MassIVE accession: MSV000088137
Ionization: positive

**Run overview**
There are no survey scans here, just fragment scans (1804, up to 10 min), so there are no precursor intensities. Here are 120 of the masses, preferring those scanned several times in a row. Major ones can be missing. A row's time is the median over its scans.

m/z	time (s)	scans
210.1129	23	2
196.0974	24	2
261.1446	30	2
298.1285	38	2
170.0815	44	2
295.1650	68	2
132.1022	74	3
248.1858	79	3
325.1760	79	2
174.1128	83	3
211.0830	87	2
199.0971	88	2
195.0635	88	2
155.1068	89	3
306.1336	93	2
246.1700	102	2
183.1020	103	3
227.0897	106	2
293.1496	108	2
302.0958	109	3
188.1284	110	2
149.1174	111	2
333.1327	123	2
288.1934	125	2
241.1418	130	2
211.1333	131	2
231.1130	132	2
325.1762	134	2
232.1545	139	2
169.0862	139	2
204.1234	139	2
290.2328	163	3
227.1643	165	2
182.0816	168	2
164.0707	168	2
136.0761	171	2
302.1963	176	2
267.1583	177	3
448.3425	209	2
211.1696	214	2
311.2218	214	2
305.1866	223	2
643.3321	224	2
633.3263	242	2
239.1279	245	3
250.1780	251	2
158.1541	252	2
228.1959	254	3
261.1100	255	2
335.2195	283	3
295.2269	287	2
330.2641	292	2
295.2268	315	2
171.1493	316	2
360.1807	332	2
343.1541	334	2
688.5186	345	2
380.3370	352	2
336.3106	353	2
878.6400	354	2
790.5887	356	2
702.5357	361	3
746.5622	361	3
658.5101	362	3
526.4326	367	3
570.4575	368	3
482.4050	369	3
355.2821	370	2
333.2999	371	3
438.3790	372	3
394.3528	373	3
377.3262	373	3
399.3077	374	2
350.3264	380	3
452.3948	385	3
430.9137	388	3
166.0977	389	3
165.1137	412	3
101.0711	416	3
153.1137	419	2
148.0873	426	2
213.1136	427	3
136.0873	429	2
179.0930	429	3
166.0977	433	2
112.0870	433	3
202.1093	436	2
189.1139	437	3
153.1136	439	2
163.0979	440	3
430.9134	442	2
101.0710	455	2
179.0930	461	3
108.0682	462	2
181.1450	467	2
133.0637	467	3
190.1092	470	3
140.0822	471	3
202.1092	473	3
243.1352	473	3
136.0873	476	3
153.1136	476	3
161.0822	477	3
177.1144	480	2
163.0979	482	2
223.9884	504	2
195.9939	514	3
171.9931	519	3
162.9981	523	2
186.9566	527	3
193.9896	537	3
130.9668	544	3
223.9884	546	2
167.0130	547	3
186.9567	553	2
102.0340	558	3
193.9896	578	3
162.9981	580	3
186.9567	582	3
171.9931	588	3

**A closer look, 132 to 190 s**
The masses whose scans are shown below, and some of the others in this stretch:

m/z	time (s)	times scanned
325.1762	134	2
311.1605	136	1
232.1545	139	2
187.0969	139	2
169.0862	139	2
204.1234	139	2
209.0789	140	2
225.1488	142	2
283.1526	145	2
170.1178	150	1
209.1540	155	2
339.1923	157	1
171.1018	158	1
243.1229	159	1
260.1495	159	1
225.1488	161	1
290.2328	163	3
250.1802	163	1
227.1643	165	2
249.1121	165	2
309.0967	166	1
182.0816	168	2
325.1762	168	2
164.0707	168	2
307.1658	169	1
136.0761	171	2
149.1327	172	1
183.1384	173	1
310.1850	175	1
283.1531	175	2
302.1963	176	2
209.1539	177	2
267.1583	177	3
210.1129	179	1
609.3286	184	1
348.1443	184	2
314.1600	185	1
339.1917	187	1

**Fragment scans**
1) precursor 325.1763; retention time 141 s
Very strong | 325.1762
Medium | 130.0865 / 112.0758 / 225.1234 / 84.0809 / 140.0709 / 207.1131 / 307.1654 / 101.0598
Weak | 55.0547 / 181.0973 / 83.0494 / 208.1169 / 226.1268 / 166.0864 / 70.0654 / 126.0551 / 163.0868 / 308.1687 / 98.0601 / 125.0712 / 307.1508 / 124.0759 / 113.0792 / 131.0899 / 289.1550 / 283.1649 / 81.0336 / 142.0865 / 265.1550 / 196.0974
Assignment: Ion formula probably C16H25N2O5+. Confidence 0.56.
Peak formulas, by exact mass: m/z 55.0547 C4H7+; m/z 70.0654 C4H8N+; m/z 81.0336 C5H5O+; m/z 83.0494 C5H7O+; m/z 84.0809 C5H10N+; m/z 98.0601 C5H8NO+; m/z 101.0598 C5H9O2+; m/z 112.0758 C6H10NO+; m/z 124.0759 C7H10NO+; m/z 125.0712 C6H9N2O+; m/z 126.0551 C6H8NO2+; m/z 130.0865 C6H12NO2+; m/z 140.0709 C7H10NO2+; m/z 142.0865 C7H12NO2+; m/z 163.0868 C9H11N2O+; m/z 166.0864 C9H12NO2+; m/z 181.0973 C9H13N2O2+; m/z 196.0974 C10H14NO3+; m/z 207.1131 C11H15N2O2+; m/z 225.1234 C11H17N2O3+; m/z 265.1550 C14H21N2O3+; m/z 283.1649 C14H23N2O4+; m/z 289.1550 C16H21N2O3+; m/z 307.1654 C16H23N2O4+; m/z 325.1762 C16H25N2O5+ (precursor)

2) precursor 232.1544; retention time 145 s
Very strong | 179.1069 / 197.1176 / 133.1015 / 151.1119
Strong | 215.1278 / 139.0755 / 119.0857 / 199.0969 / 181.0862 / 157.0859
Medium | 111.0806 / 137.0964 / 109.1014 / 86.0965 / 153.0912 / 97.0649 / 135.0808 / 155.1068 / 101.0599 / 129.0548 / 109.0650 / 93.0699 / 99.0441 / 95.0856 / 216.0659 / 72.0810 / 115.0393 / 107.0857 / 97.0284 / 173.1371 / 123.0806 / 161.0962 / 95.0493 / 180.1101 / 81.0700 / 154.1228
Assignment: The ion is C11H22NO4+. Confidence 1.00.
Peak formulas, by exact mass: m/z 81.0700 C6H9+; m/z 93.0699 C7H9+; m/z 95.0493 C6H7O+; m/z 95.0856 C7H11+; m/z 97.0284 C5H5O2+; m/z 97.0649 C6H9O+; m/z 99.0441 C5H7O2+; m/z 101.0599 C5H9O2+; m/z 107.0857 C8H11+; m/z 109.0650 C7H9O+; m/z 109.1014 C8H13+; m/z 111.0806 C7H11O+; m/z 115.0393 C5H7O3+; m/z 119.0857 C9H11+; m/z 123.0806 C8H11O+; m/z 129.0548 C6H9O3+; m/z 133.1015 C10H13+; m/z 135.0808 C9H11O+; m/z 137.0964 C9H13O+; m/z 139.0755 C8H11O2+; m/z 151.1119 C10H15O+; m/z 153.0912 C9H13O2+; m/z 154.1228 C9H16NO+; m/z 155.1068 C9H15O2+; m/z 157.0859 C8H13O3+; m/z 161.0962 C11H13O+; m/z 179.1069 C11H15O2+; m/z 197.1176 C11H17O3+; m/z 215.1278 C11H19O4+

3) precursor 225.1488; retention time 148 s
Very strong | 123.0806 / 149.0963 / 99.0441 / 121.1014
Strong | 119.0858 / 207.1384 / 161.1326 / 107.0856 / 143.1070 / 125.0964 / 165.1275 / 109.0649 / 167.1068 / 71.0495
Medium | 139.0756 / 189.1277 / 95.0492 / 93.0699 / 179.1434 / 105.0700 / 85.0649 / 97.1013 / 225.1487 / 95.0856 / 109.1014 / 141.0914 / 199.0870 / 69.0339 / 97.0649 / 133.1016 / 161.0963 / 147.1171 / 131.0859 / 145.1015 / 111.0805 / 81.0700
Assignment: The ion is C13H21O3+. Confidence 1.00.
Peak formulas, by exact mass: m/z 69.0339 C4H5O+; m/z 71.0495 C4H7O+; m/z 81.0700 C6H9+; m/z 85.0649 C5H9O+; m/z 93.0699 C7H9+; m/z 95.0492 C6H7O+; m/z 95.0856 C7H11+; m/z 97.0649 C6H9O+; m/z 97.1013 C7H13+; m/z 99.0441 C5H7O2+; m/z 105.0700 C8H9+; m/z 107.0856 C8H11+; m/z 109.0649 C7H9O+; m/z 109.1014 C8H13+; m/z 111.0805 C7H11O+; m/z 119.0858 C9H11+; m/z 121.1014 C9H13+; m/z 123.0806 C8H11O+; m/z 125.0964 C8H13O+; m/z 131.0859 C10H11+; m/z 133.1016 C10H13+; m/z 139.0756 C8H11O2+; m/z 141.0914 C8H13O2+; m/z 143.1070 C8H15O2+; m/z 145.1015 C11H13+; m/z 147.1171 C11H15+; m/z 149.0963 C10H13O+; m/z 161.0963 C11H13O+; m/z 161.1326 C12H17+; m/z 165.1275 C11H17O+; m/z 167.1068 C10H15O2+; m/z 179.1434 C12H19O+; m/z 189.1277 C13H17O+; m/z 207.1384 C13H19O2+; m/z 225.1487 C13H21O3+ (precursor)

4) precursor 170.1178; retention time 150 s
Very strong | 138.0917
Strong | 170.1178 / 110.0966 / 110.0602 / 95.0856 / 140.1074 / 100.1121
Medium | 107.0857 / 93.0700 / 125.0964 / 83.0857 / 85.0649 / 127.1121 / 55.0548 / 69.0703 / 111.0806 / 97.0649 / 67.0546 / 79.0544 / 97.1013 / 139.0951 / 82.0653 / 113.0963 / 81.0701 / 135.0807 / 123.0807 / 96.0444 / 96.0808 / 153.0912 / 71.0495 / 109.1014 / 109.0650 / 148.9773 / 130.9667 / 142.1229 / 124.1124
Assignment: The ion is C9H16NO2+. Confidence 1.00.
Peak formulas, by exact mass: m/z 55.0548 C4H7+; m/z 67.0546 C5H7+; m/z 69.0703 C5H9+; m/z 71.0495 C4H7O+; m/z 79.0544 C6H7+; m/z 81.0701 C6H9+; m/z 82.0653 C5H8N+; m/z 83.0857 C6H11+; m/z 85.0649 C5H9O+; m/z 93.0700 C7H9+; m/z 95.0856 C7H11+; m/z 96.0444 C5H6NO+; m/z 96.0808 C6H10N+; m/z 97.0649 C6H9O+; m/z 97.1013 C7H13+; m/z 100.1121 C6H14N+; m/z 107.0857 C8H11+; m/z 109.0650 C7H9O+; m/z 109.1014 C8H13+; m/z 110.0602 C6H8NO+; m/z 110.0966 C7H12N+; m/z 111.0806 C7H11O+; m/z 113.0963 C7H13O+; m/z 123.0807 C8H11O+; m/z 124.1124 C8H14N+; m/z 125.0964 C8H13O+; m/z 127.1121 C8H15O+; m/z 135.0807 C9H11O+; m/z 138.0917 C8H12NO+; m/z 140.1074 C8H14NO+; m/z 142.1229 C8H16NO+; m/z 153.0912 C9H13O2+; m/z 170.1178 C9H16NO2+ (precursor)

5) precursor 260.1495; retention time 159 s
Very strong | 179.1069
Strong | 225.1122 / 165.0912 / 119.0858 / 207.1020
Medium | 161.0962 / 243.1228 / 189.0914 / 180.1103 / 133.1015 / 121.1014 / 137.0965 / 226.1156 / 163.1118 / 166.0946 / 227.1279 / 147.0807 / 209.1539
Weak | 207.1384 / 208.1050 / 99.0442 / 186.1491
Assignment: The ion is C12H22NO5+. Confidence 1.00.
Peak formulas, by exact mass: m/z 99.0442 C5H7O2+; m/z 119.0858 C9H11+; m/z 121.1014 C9H13+; m/z 133.1015 C10H13+; m/z 137.0965 C9H13O+; m/z 147.0807 C10H11O+; m/z 161.0962 C11H13O+; m/z 163.1118 C11H15O+; m/z 165.0912 C10H13O2+; m/z 179.1069 C11H15O2+; m/z 186.1491 C10H20NO2+; m/z 189.0914 C12H13O2+; m/z 207.1020 C12H15O3+; m/z 225.1122 C12H17O4+; m/z 243.1228 C12H19O5+

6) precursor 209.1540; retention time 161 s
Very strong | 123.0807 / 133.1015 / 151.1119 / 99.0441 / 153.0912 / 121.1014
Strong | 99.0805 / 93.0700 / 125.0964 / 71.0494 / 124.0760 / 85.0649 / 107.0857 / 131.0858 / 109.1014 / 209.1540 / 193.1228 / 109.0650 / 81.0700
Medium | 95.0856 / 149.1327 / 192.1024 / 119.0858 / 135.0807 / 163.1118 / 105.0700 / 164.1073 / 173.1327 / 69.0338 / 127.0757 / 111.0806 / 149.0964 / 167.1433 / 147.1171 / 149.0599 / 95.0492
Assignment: The ion is C13H21O2+. Confidence 1.00.
Peak formulas, by exact mass: m/z 69.0338 C4H5O+; m/z 71.0494 C4H7O+; m/z 81.0700 C6H9+; m/z 85.0649 C5H9O+; m/z 93.0700 C7H9+; m/z 95.0492 C6H7O+; m/z 95.0856 C7H11+; m/z 99.0441 C5H7O2+; m/z 99.0805 C6H11O+; m/z 105.0700 C8H9+; m/z 107.0857 C8H11+; m/z 109.0650 C7H9O+; m/z 109.1014 C8H13+; m/z 111.0806 C7H11O+; m/z 119.0858 C9H11+; m/z 121.1014 C9H13+; m/z 123.0807 C8H11O+; m/z 125.0964 C8H13O+; m/z 127.0757 C7H11O2+; m/z 131.0858 C10H11+; m/z 133.1015 C10H13+; m/z 135.0807 C9H11O+; m/z 147.1171 C11H15+; m/z 149.0964 C10H13O+; m/z 149.1327 C11H17+; m/z 151.1119 C10H15O+; m/z 153.0912 C9H13O2+; m/z 163.1118 C11H15O+; m/z 167.1433 C11H19O+; m/z 173.1327 C13H17+; m/z 193.1228 C12H17O2+; m/z 209.1540 C13H21O2+ (precursor)

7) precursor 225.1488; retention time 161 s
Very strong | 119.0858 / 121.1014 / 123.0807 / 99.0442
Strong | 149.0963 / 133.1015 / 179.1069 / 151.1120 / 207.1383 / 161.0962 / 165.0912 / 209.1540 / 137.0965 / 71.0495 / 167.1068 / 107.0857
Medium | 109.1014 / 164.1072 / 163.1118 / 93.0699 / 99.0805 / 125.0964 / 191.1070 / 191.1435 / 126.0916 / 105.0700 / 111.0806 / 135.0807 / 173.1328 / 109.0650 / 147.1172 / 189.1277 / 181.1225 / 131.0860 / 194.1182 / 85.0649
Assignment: The ion is C13H21O3+. Confidence 1.00.
Peak formulas, by exact mass: m/z 71.0495 C4H7O+; m/z 85.0649 C5H9O+; m/z 93.0699 C7H9+; m/z 99.0442 C5H7O2+; m/z 99.0805 C6H11O+; m/z 105.0700 C8H9+; m/z 107.0857 C8H11+; m/z 109.0650 C7H9O+; m/z 109.1014 C8H13+; m/z 111.0806 C7H11O+; m/z 119.0858 C9H11+; m/z 121.1014 C9H13+; m/z 123.0807 C8H11O+; m/z 125.0964 C8H13O+; m/z 131.0860 C10H11+; m/z 133.1015 C10H13+; m/z 135.0807 C9H11O+; m/z 137.0965 C9H13O+; m/z 147.1172 C11H15+; m/z 149.0963 C10H13O+; m/z 151.1120 C10H15O+; m/z 161.0962 C11H13O+; m/z 163.1118 C11H15O+; m/z 165.0912 C10H13O2+; m/z 167.1068 C10H15O2+; m/z 179.1069 C11H15O2+; m/z 181.1225 C11H17O2+; m/z 189.1277 C13H17O+; m/z 191.1070 C12H15O2+; m/z 207.1383 C13H19O2+

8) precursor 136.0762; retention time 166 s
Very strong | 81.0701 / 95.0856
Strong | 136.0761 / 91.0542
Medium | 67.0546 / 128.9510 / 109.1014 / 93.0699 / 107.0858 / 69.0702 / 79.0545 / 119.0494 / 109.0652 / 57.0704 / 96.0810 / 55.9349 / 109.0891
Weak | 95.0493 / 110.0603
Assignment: The ion is C8H10NO+. Confidence 0.97.
Peak formulas, by exact mass: m/z 67.0546 C5H7+; m/z 69.0702 C5H9+; m/z 79.0545 C6H7+; m/z 81.0701 C6H9+; m/z 91.0542 C7H7+; m/z 93.0699 C7H9+; m/z 95.0493 C6H7O+; m/z 109.0652 C7H9O+; m/z 110.0603 C6H8NO+; m/z 119.0494 C8H7O+; m/z 136.0761 C8H10NO+ (precursor)

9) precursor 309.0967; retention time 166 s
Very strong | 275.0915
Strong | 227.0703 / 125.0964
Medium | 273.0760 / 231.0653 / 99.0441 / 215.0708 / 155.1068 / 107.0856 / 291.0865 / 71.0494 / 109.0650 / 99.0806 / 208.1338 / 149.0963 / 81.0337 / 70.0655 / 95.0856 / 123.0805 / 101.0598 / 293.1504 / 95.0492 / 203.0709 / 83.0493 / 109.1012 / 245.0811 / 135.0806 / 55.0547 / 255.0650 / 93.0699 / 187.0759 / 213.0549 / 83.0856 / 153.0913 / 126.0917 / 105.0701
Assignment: Level 4: C15H17O7+.
Peak formulas, by exact mass: m/z 55.0547 C4H7+; m/z 71.0494 C4H7O+; m/z 81.0337 C5H5O+; m/z 83.0493 C5H7O+; m/z 83.0856 C6H11+; m/z 93.0699 C7H9+; m/z 95.0492 C6H7O+; m/z 95.0856 C7H11+; m/z 99.0441 C5H7O2+; m/z 99.0806 C6H11O+; m/z 101.0598 C5H9O2+; m/z 105.0701 C8H9+; m/z 107.0856 C8H11+; m/z 109.0650 C7H9O+; m/z 109.1012 C8H13+; m/z 123.0805 C8H11O+; m/z 125.0964 C8H13O+; m/z 135.0806 C9H11O+; m/z 149.0963 C10H13O+; m/z 153.0913 C9H13O2+; m/z 187.0759 C12H11O2+; m/z 203.0709 C12H11O3+; m/z 213.0549 C13H9O3+; m/z 215.0708 C13H11O3+; m/z 227.0703 C14H11O3+; m/z 231.0653 C13H11O4+; m/z 245.0811 C14H13O4+; m/z 255.0650 C15H11O4+; m/z 273.0760 C15H13O5+; m/z 291.0865 C15H15O6+

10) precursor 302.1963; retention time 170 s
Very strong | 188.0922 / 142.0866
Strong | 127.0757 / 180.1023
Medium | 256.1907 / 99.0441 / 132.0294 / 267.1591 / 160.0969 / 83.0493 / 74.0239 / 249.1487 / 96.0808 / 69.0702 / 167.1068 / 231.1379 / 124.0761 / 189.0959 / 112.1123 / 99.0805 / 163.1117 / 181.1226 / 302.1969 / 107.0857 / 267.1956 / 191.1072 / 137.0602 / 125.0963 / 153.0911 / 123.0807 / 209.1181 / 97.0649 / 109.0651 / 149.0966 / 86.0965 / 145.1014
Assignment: C15H28NO5+; most likely C15H27NO5 as [M+H]+. No structure assigned. Confidence 0.93. Likely class: Carboxylic acids and derivatives.
Peak formulas, by exact mass: m/z 69.0702 C5H9+; m/z 74.0239 C2H4NO2+; m/z 83.0493 C5H7O+; m/z 86.0965 C5H12N+; m/z 96.0808 C6H10N+; m/z 97.0649 C6H9O+; m/z 99.0441 C5H7O2+; m/z 99.0805 C6H11O+; m/z 107.0857 C8H11+; m/z 109.0651 C7H9O+; m/z 112.1123 C7H14N+; m/z 123.0807 C8H11O+; m/z 124.0761 C7H10NO+; m/z 125.0963 C8H13O+; m/z 127.0757 C7H11O2+; m/z 132.0294 C4H6NO4+; m/z 137.0602 C8H9O2+; m/z 142.0866 C7H12NO2+; m/z 145.1014 C11H13+; m/z 149.0966 C10H13O+; m/z 153.0911 C9H13O2+; m/z 160.0969 C7H14NO3+; m/z 163.1117 C11H15O+; m/z 167.1068 C10H15O2+; m/z 181.1226 C11H17O2+; m/z 188.0922 C8H14NO4+; m/z 191.1072 C12H15O2+; m/z 209.1181 C12H17O3+; m/z 231.1379 C15H19O2+; m/z 249.1487 C15H21O3+; m/z 256.1907 C14H26NO3+; m/z 267.1591 C15H23O4+; m/z 302.1969 C15H28NO5+ (precursor)

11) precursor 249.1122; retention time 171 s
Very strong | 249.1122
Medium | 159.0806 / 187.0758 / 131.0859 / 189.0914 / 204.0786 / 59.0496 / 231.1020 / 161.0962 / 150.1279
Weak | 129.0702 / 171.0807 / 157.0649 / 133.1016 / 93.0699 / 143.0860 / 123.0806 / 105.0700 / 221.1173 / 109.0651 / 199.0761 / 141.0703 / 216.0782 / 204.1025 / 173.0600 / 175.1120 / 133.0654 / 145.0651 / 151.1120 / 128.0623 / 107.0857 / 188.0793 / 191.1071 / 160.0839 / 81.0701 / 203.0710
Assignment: The ion is C14H17O4+. Confidence 1.00.
Peak formulas, by exact mass: m/z 59.0496 C3H7O+; m/z 81.0701 C6H9+; m/z 93.0699 C7H9+; m/z 105.0700 C8H9+; m/z 107.0857 C8H11+; m/z 109.0651 C7H9O+; m/z 123.0806 C8H11O+; m/z 129.0702 C10H9+; m/z 131.0859 C10H11+; m/z 133.0654 C9H9O+; m/z 133.1016 C10H13+; m/z 141.0703 C11H9+; m/z 143.0860 C11H11+; m/z 145.0651 C10H9O+; m/z 151.1120 C10H15O+; m/z 157.0649 C11H9O+; m/z 159.0806 C11H11O+; m/z 161.0962 C11H13O+; m/z 171.0807 C12H11O+; m/z 173.0600 C11H9O2+; m/z 175.1120 C12H15O+; m/z 187.0758 C12H11O2+; m/z 189.0914 C12H13O2+; m/z 191.1071 C12H15O2+; m/z 199.0761 C13H11O2+; m/z 203.0710 C12H11O3+; m/z 204.0786 C12H12O3+•; m/z 216.0782 C13H12O3+•; m/z 221.1173 C13H17O3+; m/z 231.1020 C14H15O3+; m/z 249.1122 C14H17O4+ (precursor)

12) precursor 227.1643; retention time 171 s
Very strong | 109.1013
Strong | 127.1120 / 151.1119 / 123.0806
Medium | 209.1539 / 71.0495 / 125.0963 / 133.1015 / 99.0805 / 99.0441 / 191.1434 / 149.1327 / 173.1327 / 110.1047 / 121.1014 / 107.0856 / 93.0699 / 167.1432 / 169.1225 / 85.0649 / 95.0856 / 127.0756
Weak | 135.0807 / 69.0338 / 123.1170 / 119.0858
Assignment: The ion is C13H23O3+. Confidence 1.00.
Peak formulas, by exact mass: m/z 69.0338 C4H5O+; m/z 71.0495 C4H7O+; m/z 85.0649 C5H9O+; m/z 93.0699 C7H9+; m/z 95.0856 C7H11+; m/z 99.0441 C5H7O2+; m/z 99.0805 C6H11O+; m/z 107.0856 C8H11+; m/z 109.1013 C8H13+; m/z 119.0858 C9H11+; m/z 121.1014 C9H13+; m/z 123.0806 C8H11O+; m/z 123.1170 C9H15+; m/z 125.0963 C8H13O+; m/z 127.0756 C7H11O2+; m/z 127.1120 C8H15O+; m/z 133.1015 C10H13+; m/z 149.1327 C11H17+; m/z 151.1119 C10H15O+; m/z 167.1432 C11H19O+; m/z 169.1225 C10H17O2+; m/z 173.1327 C13H17+; m/z 191.1434 C13H19O+; m/z 209.1539 C13H21O2+

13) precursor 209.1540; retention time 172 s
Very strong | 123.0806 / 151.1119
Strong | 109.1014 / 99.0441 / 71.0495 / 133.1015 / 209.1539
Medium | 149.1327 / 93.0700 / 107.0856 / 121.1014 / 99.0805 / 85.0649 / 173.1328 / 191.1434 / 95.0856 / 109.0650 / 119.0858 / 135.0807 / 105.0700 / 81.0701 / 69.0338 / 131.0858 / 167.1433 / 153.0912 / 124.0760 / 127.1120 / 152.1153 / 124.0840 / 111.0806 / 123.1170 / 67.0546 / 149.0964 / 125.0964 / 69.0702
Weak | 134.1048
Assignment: The ion is C13H21O2+. Confidence 1.00.
Peak formulas, by exact mass: m/z 67.0546 C5H7+; m/z 69.0338 C4H5O+; m/z 69.0702 C5H9+; m/z 71.0495 C4H7O+; m/z 81.0701 C6H9+; m/z 85.0649 C5H9O+; m/z 93.0700 C7H9+; m/z 95.0856 C7H11+; m/z 99.0441 C5H7O2+; m/z 99.0805 C6H11O+; m/z 105.0700 C8H9+; m/z 107.0856 C8H11+; m/z 109.0650 C7H9O+; m/z 109.1014 C8H13+; m/z 111.0806 C7H11O+; m/z 119.0858 C9H11+; m/z 121.1014 C9H13+; m/z 123.0806 C8H11O+; m/z 123.1170 C9H15+; m/z 125.0964 C8H13O+; m/z 127.1120 C8H15O+; m/z 131.0858 C10H11+; m/z 133.1015 C10H13+; m/z 135.0807 C9H11O+; m/z 149.0964 C10H13O+; m/z 149.1327 C11H17+; m/z 151.1119 C10H15O+; m/z 153.0912 C9H13O2+; m/z 167.1433 C11H19O+; m/z 173.1328 C13H17+; m/z 191.1434 C13H19O+; m/z 209.1539 C13H21O2+ (precursor)

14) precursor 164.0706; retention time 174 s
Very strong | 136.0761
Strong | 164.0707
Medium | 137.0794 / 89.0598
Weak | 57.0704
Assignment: The ion is C9H10NO2+. Confidence 0.95.
Peak formulas, by exact mass: m/z 136.0761 C8H10NO+; m/z 164.0707 C9H10NO2+ (precursor)

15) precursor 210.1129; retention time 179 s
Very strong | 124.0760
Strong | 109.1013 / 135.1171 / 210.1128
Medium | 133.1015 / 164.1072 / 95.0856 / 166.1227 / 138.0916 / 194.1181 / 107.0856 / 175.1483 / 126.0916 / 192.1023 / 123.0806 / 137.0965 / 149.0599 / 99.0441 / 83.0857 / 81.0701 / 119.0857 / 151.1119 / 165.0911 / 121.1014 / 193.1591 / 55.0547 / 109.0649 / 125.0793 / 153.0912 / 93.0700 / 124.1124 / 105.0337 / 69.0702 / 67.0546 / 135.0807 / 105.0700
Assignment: The ion is C11H16NO3+. Confidence 0.97.
Peak formulas, by exact mass: m/z 55.0547 C4H7+; m/z 67.0546 C5H7+; m/z 69.0702 C5H9+; m/z 81.0701 C6H9+; m/z 83.0857 C6H11+; m/z 93.0700 C7H9+; m/z 95.0856 C7H11+; m/z 99.0441 C5H7O2+; m/z 105.0337 C7H5O+; m/z 105.0700 C8H9+; m/z 107.0856 C8H11+; m/z 109.0649 C7H9O+; m/z 109.1013 C8H13+; m/z 119.0857 C9H11+; m/z 121.1014 C9H13+; m/z 123.0806 C8H11O+; m/z 124.0760 C7H10NO+; m/z 124.1124 C8H14N+; m/z 126.0916 C7H12NO+; m/z 133.1015 C10H13+; m/z 135.0807 C9H11O+; m/z 135.1171 C10H15+; m/z 137.0965 C9H13O+; m/z 138.0916 C8H12NO+; m/z 149.0599 C9H9O2+; m/z 151.1119 C10H15O+; m/z 153.0912 C9H13O2+; m/z 164.1072 C10H14NO+; m/z 165.0911 C10H13O2+; m/z 166.1227 C10H16NO+; m/z 192.1023 C11H14NO2+; m/z 210.1128 C11H16NO3+ (precursor)

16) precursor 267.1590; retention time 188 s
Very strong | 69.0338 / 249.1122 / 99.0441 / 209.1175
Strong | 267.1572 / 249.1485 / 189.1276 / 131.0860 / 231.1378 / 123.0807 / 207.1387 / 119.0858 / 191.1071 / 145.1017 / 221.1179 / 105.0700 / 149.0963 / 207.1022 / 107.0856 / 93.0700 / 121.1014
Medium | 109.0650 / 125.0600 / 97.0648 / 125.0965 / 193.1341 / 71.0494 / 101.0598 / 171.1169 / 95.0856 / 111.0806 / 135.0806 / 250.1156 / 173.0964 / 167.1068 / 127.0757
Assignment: The ion is C15H23O4+. Confidence 1.00.
Peak formulas, by exact mass: m/z 69.0338 C4H5O+; m/z 71.0494 C4H7O+; m/z 93.0700 C7H9+; m/z 95.0856 C7H11+; m/z 97.0648 C6H9O+; m/z 99.0441 C5H7O2+; m/z 101.0598 C5H9O2+; m/z 105.0700 C8H9+; m/z 107.0856 C8H11+; m/z 109.0650 C7H9O+; m/z 111.0806 C7H11O+; m/z 119.0858 C9H11+; m/z 121.1014 C9H13+; m/z 123.0807 C8H11O+; m/z 125.0600 C7H9O2+; m/z 125.0965 C8H13O+; m/z 127.0757 C7H11O2+; m/z 131.0860 C10H11+; m/z 135.0806 C9H11O+; m/z 145.1017 C11H13+; m/z 149.0963 C10H13O+; m/z 167.1068 C10H15O2+; m/z 171.1169 C13H15+; m/z 173.0964 C12H13O+; m/z 189.1276 C13H17O+; m/z 191.1071 C12H15O2+; m/z 207.1022 C12H15O3+; m/z 207.1387 C13H19O2+; m/z 209.1175 C12H17O3+; m/z 221.1179 C13H17O3+; m/z 231.1378 C15H19O2+; m/z 249.1485 C15H21O3+; m/z 267.1572 C15H23O4+ (precursor)
Candidates for C15H24O5 [M+H-H2O]+, with the chance of each: 7% Dihydroartemisinin, CC1CCC2C(C)C(O)OC3OC4(C)CCC1C32OO4; 3% CC(=O)CC(O)C1(C)CCC2OC(C)(C=O)CCC2O1; 90% none of these

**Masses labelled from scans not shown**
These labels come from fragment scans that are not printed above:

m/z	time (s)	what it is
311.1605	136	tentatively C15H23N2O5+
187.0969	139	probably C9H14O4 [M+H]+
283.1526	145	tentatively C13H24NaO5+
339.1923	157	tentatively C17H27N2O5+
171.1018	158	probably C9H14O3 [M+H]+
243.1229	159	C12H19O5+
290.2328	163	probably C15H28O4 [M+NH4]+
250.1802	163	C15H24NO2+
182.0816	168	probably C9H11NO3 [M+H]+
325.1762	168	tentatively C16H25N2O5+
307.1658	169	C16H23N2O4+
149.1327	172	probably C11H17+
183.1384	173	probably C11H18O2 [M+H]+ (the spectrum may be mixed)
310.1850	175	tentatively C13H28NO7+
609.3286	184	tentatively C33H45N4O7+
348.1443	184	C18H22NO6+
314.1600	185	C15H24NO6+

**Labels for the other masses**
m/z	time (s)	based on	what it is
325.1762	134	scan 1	tentatively C16H25N2O5+
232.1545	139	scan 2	C11H22NO4+
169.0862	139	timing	probably [M+H-H2O]+ of the molecule that gives 187.0969 (C9H14O4)
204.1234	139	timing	probably [M+NH4]+ of the molecule that gives 187.0969 (C9H14O4)
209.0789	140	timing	probably [M+Na]+ of the molecule that gives 187.0969 (C9H14O4)
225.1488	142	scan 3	C13H21O3+
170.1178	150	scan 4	C9H16NO2+
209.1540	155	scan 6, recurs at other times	C13H21O2+ (perhaps background, or a peak's tail)
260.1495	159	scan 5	C12H22NO5+
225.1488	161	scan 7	C13H21O3+
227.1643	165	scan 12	C13H23O3+
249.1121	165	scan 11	C14H17O4+
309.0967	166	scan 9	C15H17O7+
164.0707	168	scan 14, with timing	probably [M+H-H2O]+ of the molecule that gives 182.0816 (C9H11NO3)
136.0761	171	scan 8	C8H10NO+
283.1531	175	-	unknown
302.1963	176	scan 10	probably C15H27NO5 [M+H]+
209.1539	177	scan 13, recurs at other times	C13H21O2+ (perhaps background, or a peak's tail)
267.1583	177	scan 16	C15H23O4+
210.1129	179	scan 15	C11H16NO3+
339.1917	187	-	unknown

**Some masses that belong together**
- At 139 s, 4 masses probably come from one molecule, C9H14O4: 187.0969 [M+H]+, 209.0789 [M+Na]+, 204.1234 [M+NH4]+ and 169.0862 [M+H-H2O]+.
- At 168 s, 2 masses probably come from one molecule, C9H11NO3: 182.0816 [M+H]+ and 164.0707 [M+H-H2O]+.